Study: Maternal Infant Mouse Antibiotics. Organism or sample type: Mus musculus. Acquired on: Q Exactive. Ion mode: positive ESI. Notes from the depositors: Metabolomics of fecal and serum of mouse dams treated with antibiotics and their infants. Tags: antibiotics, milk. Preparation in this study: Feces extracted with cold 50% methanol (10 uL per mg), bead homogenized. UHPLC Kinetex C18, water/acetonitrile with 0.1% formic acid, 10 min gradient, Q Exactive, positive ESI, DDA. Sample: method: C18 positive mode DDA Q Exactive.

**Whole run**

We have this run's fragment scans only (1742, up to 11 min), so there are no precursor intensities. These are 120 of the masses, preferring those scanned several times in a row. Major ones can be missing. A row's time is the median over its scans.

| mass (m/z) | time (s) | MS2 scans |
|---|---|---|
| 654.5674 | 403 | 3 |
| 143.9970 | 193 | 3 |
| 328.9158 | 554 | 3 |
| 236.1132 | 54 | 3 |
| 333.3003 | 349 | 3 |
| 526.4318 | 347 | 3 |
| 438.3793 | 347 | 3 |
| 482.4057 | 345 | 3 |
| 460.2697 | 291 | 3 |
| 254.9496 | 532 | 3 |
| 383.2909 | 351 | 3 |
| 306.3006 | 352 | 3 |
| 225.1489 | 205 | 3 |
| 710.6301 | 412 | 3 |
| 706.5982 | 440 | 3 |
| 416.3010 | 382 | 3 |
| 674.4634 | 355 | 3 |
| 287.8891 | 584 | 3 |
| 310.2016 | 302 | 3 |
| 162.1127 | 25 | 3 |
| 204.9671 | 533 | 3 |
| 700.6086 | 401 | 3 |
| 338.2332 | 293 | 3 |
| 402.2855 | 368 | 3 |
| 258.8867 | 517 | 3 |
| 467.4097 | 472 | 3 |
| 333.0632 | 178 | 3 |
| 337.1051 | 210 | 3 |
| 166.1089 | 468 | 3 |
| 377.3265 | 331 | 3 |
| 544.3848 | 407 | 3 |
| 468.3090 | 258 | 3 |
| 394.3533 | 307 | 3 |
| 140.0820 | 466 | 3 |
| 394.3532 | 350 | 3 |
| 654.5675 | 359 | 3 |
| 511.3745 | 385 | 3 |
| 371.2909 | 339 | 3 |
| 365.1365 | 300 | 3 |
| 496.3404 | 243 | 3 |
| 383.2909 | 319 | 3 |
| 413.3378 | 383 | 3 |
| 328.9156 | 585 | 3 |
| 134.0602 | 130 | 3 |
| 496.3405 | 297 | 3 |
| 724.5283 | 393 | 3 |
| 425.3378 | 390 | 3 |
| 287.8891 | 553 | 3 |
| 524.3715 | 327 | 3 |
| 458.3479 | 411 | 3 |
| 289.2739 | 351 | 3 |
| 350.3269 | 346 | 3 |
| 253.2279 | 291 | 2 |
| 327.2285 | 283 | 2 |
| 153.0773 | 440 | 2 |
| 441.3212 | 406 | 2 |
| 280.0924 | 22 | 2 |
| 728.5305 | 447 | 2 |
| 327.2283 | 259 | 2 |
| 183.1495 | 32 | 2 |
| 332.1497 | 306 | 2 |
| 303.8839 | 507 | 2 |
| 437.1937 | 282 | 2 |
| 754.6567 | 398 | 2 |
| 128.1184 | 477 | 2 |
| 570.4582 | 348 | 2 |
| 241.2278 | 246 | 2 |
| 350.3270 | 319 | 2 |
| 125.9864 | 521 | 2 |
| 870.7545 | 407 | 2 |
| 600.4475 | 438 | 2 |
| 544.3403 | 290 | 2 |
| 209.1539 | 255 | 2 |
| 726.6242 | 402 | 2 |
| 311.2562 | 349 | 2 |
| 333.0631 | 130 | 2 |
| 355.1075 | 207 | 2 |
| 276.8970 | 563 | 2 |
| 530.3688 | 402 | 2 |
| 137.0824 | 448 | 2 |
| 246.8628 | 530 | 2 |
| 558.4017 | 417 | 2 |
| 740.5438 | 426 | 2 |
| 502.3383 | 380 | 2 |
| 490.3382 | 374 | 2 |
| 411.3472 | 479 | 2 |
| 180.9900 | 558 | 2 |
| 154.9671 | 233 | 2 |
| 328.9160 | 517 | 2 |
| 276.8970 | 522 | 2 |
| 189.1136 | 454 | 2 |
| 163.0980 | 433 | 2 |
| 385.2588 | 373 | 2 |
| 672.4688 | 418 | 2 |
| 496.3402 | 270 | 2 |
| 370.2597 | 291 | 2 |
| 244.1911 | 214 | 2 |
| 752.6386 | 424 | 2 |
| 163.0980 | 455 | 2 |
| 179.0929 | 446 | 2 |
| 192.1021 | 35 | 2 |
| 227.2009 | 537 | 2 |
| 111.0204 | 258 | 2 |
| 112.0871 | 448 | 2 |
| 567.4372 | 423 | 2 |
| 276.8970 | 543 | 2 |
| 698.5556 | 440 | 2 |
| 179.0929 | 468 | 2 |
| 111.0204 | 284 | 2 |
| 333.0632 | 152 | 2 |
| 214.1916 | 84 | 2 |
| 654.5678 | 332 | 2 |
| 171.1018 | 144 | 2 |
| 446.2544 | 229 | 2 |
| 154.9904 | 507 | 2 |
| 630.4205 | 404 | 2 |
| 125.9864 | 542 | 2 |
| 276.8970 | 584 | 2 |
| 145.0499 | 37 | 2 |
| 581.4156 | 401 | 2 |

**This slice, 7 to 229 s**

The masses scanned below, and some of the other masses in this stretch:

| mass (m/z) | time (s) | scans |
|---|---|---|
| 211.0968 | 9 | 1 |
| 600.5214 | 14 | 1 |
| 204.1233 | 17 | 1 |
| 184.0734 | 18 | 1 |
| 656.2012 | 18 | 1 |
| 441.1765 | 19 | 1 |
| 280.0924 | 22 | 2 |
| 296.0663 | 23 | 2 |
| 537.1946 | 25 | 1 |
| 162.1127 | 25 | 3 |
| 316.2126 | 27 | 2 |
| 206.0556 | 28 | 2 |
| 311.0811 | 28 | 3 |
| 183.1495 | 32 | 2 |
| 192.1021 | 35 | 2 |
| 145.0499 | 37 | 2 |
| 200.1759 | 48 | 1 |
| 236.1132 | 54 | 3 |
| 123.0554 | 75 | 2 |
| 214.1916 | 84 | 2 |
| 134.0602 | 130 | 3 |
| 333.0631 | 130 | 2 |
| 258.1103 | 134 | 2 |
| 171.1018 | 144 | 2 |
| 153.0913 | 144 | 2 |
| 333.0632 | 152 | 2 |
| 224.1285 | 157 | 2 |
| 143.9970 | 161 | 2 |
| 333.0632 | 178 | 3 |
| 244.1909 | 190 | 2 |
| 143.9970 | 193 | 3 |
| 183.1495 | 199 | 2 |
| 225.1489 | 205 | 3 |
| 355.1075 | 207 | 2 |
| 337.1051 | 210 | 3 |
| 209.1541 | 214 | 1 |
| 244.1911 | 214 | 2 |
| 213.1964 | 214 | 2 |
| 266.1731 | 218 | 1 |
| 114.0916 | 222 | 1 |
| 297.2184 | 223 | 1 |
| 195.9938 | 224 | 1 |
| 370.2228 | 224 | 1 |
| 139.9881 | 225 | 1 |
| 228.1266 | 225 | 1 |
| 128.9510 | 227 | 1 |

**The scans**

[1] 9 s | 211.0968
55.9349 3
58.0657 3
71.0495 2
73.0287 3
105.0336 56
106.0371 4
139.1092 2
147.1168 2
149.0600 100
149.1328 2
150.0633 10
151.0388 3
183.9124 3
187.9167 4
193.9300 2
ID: Likely formula C11H14O4 ([M+H]+, ion C11H15O4+).
Structure candidates for C11H14O4 [M+H]+, most likely first:
  0.57 2-(2-Hydroxyethoxy)ethyl benzoate, O=C(OCCOCCO)c1ccccc1
  0.43 something else
Assigned peaks:
  m/z 105.0336 C7H5O+ (C4H10O3 lost)
  m/z 149.0600 C9H9O2+ (C2H6O2 lost)

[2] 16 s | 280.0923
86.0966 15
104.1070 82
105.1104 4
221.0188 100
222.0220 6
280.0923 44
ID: C8H20NO6P, seen as [M+Na]+; assigned to Glycero-3-phosphocholine, C[N+](C)(C)CCOP(=O)([O-])OCC(O)CO.
Structure candidates for C8H20NO6P [M+Na]+, most likely first:
  0.98 Glycero-3-phosphocholine, C[N+](C)(C)CCOP(=O)([O-])OCC(O)CO
  0.02 something else
Assigned peaks:
  m/z 86.0966 C5H12N+ (C3H8NaO6P lost)
  m/z 104.1070 C5H14NO+ choline
  m/z 221.0188 C5H11NaO6P+ from *CCOP(=O)([O-])OCC(O)CO
  m/z 280.0923 C8H20NNaO6P+ precursor

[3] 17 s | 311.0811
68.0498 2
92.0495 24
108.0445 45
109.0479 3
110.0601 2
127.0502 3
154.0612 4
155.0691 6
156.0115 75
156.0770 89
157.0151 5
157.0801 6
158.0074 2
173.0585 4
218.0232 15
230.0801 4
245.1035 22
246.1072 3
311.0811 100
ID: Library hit: Sulfadimethoxine; C12H14N4O4S; [M+H]+; c1c(NS(=O)(=O)c2ccc(N)cc2)nc(OC)nc1OC. Ambiguous: Sulfadoxine (COc1ncnc(NS(=O)(=O)c2ccc(N)cc2)c1OC) fits too.
Assigned peaks:
  m/z 92.0495 C6H6N+
  m/z 108.0445 C6H6NO+
  m/z 110.0601 C6H8NO+
  m/z 127.0502 C5H7N2O2+ (C7H8N2O2S lost)
  m/z 154.0612 C6H8N3O2+ (C6H7NO2S lost)
  m/z 156.0115 C6H6NO2S+ (C6H9N3O2 lost)
  m/z 156.0770 C6H10N3O2+ (C6H5NO2S lost)
  m/z 218.0232 C6H8N3O4S+ (C6H7N lost)
  m/z 245.1035 C12H13N4O2+ (H2O2S lost)
  m/z 311.0811 C12H15N4O4S+ precursor

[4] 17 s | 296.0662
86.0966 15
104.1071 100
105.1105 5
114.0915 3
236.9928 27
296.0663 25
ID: Appears at about the same time as scan 2, and together they fit one molecule, C8H20NO6P, as [M+Na]+ there and [M+K]+ here. C8H20NO6P, seen as [M+K]+; assigned to Glycero-3-phosphocholine, C[N+](C)(C)CCOP(=O)([O-])OCC(O)CO. Class: Glycerophospholipids.
Structure candidates for C8H20NO6P [M+K]+, most likely first:
  0.95 Glycero-3-phosphocholine, C[N+](C)(C)CCOP(=O)([O-])OCC(O)CO
  0.05 something else
Assigned peaks:
  m/z 86.0966 C5H12N+
  m/z 104.1071 C5H14NO+ choline
  m/z 236.9928 C5H11KO6P+ from *CCOP(=O)([O-])OCC(O)CO
  m/z 296.0663 C8H20KNO6P+ precursor

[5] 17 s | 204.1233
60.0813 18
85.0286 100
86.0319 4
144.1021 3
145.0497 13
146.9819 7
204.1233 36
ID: Acetylcarnitine, C9H18NO4, [M]+, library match (level 2). SMILES CC(=O)OC(CC(=O)O)C[N+](C)(C)C.
Assigned peaks:
  m/z 60.0813 C3H10N+ protonated trimethylamine
  m/z 85.0286 C4H5O2+ acylcarnitine marker
  m/z 144.1021 C7H14NO2+ (C2H4O2 lost)
  m/z 145.0497 C6H9O4+ from *CC(CC(=O)O)OC(C)=O
  m/z 204.1233 C9H18NO4+ precursor

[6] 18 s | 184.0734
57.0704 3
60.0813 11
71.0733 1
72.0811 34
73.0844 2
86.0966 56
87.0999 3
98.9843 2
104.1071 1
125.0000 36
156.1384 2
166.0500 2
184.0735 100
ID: Putatively Phosphocholine (C5H14NO4P, [M+H]+): C[N+](C)(C)CCOP(=O)([O-])O.
Assigned peaks:
  m/z 60.0813 C3H10N+ protonated trimethylamine
  m/z 72.0811 C4H10N+ (CH5O4P lost)
  m/z 86.0966 C5H12N+ (H3PO4 lost)
  m/z 98.9843 H4O4P+ (C5H11N lost)
  m/z 104.1071 C5H14NO+ choline
  m/z 125.0000 C2H6O4P+ (C3H9N lost)
  m/z 184.0735 C5H15NO4P+ precursor

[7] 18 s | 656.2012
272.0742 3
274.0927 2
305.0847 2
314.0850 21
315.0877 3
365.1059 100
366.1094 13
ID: [M+Na]+ of C23H39NO19: Glycan 3'-Sialyllactose, CC(=O)NC1C(O)CC(OC2C(O)C(CO)OC(OC3C(CO)OC(O)C(O)C3O)C2O)(C(=O)O)OC1C(O)C(O)CO, or an isomer much like it.
Structure candidates for C23H39NO19 [M+Na]+, most likely first:
  0.05 Glycan 3'-Sialyllactose, CC(=O)NC1C(O)CC(OC2C(O)C(CO)OC(OC3C(CO)OC(O)C(O)C3O)C2O)(C(=O)O)OC1C(O)C(O)CO
  0.05 CC(=O)NC1C(O)CC(OCC2OC(OC(C(O)CO)C(O)C(O)C=O)C(O)C(O)C2O)(C(=O)O)OC1C(O)C(O)CO
  0.04 CC(=O)NC1C(O)CC(OC2C(CO)OC(OC3C(CO)OC(O)C(O)C3O)C(O)C2O)(C(=O)O)OC1C(O)C(O)CO
  0.03 CC(=O)NC1C(O)CC(OC2C(O)C(CO)OC(OCC3OC(O)C(O)C(O)C3O)C2O)(C(=O)O)OC1C(O)C(O)CO
  0.83 something else
Assigned peaks:
  m/z 314.0850 C11H17NNaO8+
  m/z 365.1059 C12H22NaO11+

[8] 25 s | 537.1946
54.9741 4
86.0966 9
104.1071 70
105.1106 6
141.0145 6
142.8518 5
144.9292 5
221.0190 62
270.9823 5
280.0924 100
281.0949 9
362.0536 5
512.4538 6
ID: Appears at about the same time as scan 2, and the two masses fit one molecule, C8H20NO6P, as [M+Na]+ there and [2M+Na]+ here. That would make the ion C16H40N2NaO12P2+.
Assigned peaks:
  m/z 86.0966 C5H12N+
  m/z 104.1071 C5H14NO+
  m/z 280.0924 C8H20NNaO6P+

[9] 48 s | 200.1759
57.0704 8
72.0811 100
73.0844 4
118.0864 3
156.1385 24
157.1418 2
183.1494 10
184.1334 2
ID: Likely formula C10H18N2O ([M+NH4]+, ion C10H22N3O+).
Assigned peaks:
  m/z 57.0704 C4H9+ (C6H13N3O lost)
  m/z 72.0811 C4H10N+ (C6H12N2O lost)
  m/z 156.1385 C9H18NO+ (CH4N2 lost)
  m/z 183.1494 C10H19N2O+ (NH3 lost)

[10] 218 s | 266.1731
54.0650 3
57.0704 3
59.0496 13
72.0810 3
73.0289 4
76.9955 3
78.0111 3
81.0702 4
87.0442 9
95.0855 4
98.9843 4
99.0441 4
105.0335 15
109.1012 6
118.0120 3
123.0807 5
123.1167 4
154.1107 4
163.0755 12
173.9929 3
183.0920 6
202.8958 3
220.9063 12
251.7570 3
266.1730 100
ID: Composition C13H25NNaO3+; not identified further. Another ion of the same compound would help confirm this.
Assigned peaks:
  m/z 57.0704 C4H9+
  m/z 59.0496 C3H7O+
  m/z 72.0810 C4H10N+ (C9H15NaO3 lost)
  m/z 73.0289 C3H5O2+ (C10H20NNaO lost)
  m/z 81.0702 C6H9+ (C7H16NNaO3 lost)
  m/z 87.0442 C4H7O2+ (C9H18NNaO lost)
  m/z 95.0855 C7H11+ (C6H14NNaO3 lost)
  m/z 99.0441 C5H7O2+ (C8H18NNaO lost)
  m/z 105.0335 C7H5O+
  m/z 109.1012 C8H13+ (C5H12NNaO3 lost)
  m/z 123.0807 C8H11O+
  m/z 123.1167 C9H15+ (C4H10NNaO3 lost)
  m/z 266.1730 C13H25NNaO3+ precursor

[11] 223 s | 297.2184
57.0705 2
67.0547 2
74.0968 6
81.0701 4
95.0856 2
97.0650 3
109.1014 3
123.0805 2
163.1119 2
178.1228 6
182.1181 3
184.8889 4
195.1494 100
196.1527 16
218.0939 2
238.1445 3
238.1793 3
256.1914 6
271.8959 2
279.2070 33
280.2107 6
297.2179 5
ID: Tentative composition C16H29N2O3+. This scan alone may not settle the call.
Assigned peaks:
  m/z 74.0968 C4H12N+
  m/z 178.1228 C11H16NO+ (C5H13NO2 lost)
  m/z 195.1494 C11H19N2O+ (C5H10O2 lost)
  m/z 256.1914 C14H26NO3+ (C2H3N lost)
  m/z 279.2070 C16H27N2O2+ (H2O lost)
  m/z 297.2179 C16H29N2O3+ precursor

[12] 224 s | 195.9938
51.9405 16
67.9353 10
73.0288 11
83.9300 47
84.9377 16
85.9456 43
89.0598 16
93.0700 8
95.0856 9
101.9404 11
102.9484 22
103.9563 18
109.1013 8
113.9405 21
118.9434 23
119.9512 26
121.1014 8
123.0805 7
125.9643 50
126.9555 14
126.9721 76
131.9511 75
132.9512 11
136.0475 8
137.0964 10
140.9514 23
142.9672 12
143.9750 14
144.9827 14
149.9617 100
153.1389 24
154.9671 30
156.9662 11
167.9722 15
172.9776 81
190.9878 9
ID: Reads as inorganic or metal-containing ion.

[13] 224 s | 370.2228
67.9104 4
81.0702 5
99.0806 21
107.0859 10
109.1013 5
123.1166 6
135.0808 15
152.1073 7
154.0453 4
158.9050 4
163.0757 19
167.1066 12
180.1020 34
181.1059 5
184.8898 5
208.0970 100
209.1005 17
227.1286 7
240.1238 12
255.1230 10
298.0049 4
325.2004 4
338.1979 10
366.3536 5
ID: Tentative formulas, best first: C19H32NO6+, score 0.72. Assuming C19H32NO6+: fragments: 255.1230 C13H19O5+, 240.1238 C12H18NO4+, 227.1286 C12H19O4+, 208.0970 C11H14NO3+, 180.1020 C10H14NO2+, 167.1066 C10H15O2+, 163.0757 C10H11O2+, 152.1073 C9H14NO+, 135.0808 C9H11O+, 123.1166 C9H15+, 109.1013 C8H13+, 107.0859 C8H11+, 99.0806 C6H11O+, 81.0702 C6H9+. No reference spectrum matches.

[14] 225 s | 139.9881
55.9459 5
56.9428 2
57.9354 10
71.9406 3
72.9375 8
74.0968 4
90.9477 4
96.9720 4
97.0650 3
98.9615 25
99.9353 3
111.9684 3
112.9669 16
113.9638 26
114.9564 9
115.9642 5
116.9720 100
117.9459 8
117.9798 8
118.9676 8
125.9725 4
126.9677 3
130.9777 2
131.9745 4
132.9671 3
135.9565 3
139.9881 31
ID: Reads as inorganic or metal-containing ion.

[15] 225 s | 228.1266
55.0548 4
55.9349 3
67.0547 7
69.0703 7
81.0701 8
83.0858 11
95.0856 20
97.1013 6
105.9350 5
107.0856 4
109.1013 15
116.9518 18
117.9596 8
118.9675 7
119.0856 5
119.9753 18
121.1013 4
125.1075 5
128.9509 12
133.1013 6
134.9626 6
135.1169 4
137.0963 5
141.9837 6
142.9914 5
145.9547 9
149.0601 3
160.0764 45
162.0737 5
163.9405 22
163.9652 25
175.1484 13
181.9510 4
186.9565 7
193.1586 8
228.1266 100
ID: Small ions: 135.1169 C10H15+, 133.1013 C10H13+, 125.1075 C7H13N2+, 121.1013 C9H13+, 119.0856 C9H11+, 109.1013 C8H13+, 107.0856 C8H11+, 97.1013 C7H13+, 95.0856 C7H11+, 83.0858 C6H11+, 81.0701 C6H9+, 69.0703 C5H9+, 67.0547 C5H7+, 55.0548 C4H7+. No confident formula. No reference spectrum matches.

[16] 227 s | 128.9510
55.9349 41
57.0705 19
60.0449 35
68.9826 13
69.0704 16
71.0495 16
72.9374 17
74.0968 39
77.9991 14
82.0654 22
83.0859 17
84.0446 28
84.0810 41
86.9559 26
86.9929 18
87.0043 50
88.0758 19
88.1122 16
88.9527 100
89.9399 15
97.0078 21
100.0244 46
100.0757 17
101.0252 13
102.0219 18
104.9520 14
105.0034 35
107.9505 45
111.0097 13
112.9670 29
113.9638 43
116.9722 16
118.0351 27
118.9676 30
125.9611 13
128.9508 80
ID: No confident formula. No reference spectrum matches.

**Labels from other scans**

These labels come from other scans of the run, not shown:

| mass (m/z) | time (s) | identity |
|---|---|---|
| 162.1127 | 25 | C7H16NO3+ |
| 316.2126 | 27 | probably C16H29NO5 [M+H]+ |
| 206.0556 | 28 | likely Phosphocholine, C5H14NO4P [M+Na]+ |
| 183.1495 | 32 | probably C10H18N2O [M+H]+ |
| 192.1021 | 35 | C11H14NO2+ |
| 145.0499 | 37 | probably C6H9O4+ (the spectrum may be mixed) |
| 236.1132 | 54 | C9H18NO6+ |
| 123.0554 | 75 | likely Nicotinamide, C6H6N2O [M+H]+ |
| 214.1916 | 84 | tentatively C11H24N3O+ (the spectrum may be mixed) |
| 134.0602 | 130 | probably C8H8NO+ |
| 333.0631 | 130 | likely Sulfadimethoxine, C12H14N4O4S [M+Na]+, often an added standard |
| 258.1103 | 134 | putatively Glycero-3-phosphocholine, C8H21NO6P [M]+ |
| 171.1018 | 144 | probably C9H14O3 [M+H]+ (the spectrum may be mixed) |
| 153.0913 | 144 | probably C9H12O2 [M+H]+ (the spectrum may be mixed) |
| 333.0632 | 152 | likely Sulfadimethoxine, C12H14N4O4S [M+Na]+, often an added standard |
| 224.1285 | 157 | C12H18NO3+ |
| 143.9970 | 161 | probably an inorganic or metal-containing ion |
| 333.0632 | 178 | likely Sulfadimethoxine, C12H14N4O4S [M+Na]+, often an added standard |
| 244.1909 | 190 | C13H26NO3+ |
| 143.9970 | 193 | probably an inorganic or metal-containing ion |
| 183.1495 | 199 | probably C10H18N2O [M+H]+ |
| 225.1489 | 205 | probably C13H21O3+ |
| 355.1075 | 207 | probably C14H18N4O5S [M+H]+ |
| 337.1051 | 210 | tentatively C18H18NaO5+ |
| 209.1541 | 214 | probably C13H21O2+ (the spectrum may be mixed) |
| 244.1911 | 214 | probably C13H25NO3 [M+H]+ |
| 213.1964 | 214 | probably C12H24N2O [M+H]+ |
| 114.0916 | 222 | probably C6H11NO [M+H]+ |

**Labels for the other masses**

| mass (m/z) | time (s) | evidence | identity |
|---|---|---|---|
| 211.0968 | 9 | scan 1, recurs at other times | probably C11H14O4 [M+H]+ (perhaps background, or a peak's tail) |
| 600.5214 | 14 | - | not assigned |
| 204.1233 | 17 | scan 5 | putatively Acetylcarnitine, C9H18NO4 [M]+ |
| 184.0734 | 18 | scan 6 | putatively Phosphocholine, C5H14NO4P [M+H]+ |
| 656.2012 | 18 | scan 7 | Glycan 3'-Sialyllactose or an isomer, C23H39NO19 [M+Na]+ |
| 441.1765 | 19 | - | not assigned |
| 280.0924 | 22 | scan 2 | Glycero-3-phosphocholine, C8H20NO6P [M+Na]+ |
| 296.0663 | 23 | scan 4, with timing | probably [M+K]+ of the molecule that gives 280.0924 (Glycero-3-phosphocholine) |
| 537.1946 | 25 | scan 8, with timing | probably [2M+Na]+ of the molecule that gives 280.0924 (Glycero-3-phosphocholine) |
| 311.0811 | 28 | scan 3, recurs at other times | putatively Sulfadimethoxine or an isomer, C12H14N4O4S [M+H]+, often an added standard (perhaps background, or a peak's tail) |
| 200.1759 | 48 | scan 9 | probably C10H18N2O [M+NH4]+ |
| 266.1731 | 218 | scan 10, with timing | probably [M+Na]+ of the molecule that gives 244.1911 (C13H25NO3) |
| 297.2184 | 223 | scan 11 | tentatively C16H29N2O3+ |
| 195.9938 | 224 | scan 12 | probably an inorganic or metal-containing ion |
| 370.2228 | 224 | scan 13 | not assigned |
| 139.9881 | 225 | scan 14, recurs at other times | probably an inorganic or metal-containing ion (perhaps background, or a peak's tail) |
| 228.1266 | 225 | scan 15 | not assigned |
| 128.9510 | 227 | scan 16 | not assigned |

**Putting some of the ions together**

- At 22 s, 3 masses probably come from one molecule, Glycero-3-phosphocholine (C8H20NO6P): 280.0924 [M+Na]+, 296.0663 [M+K]+ and 537.1946 [2M+Na]+.
- At 214 s, 2 masses probably come from one molecule, C13H25NO3: 244.1911 [M+H]+ and 266.1731 [M+Na]+.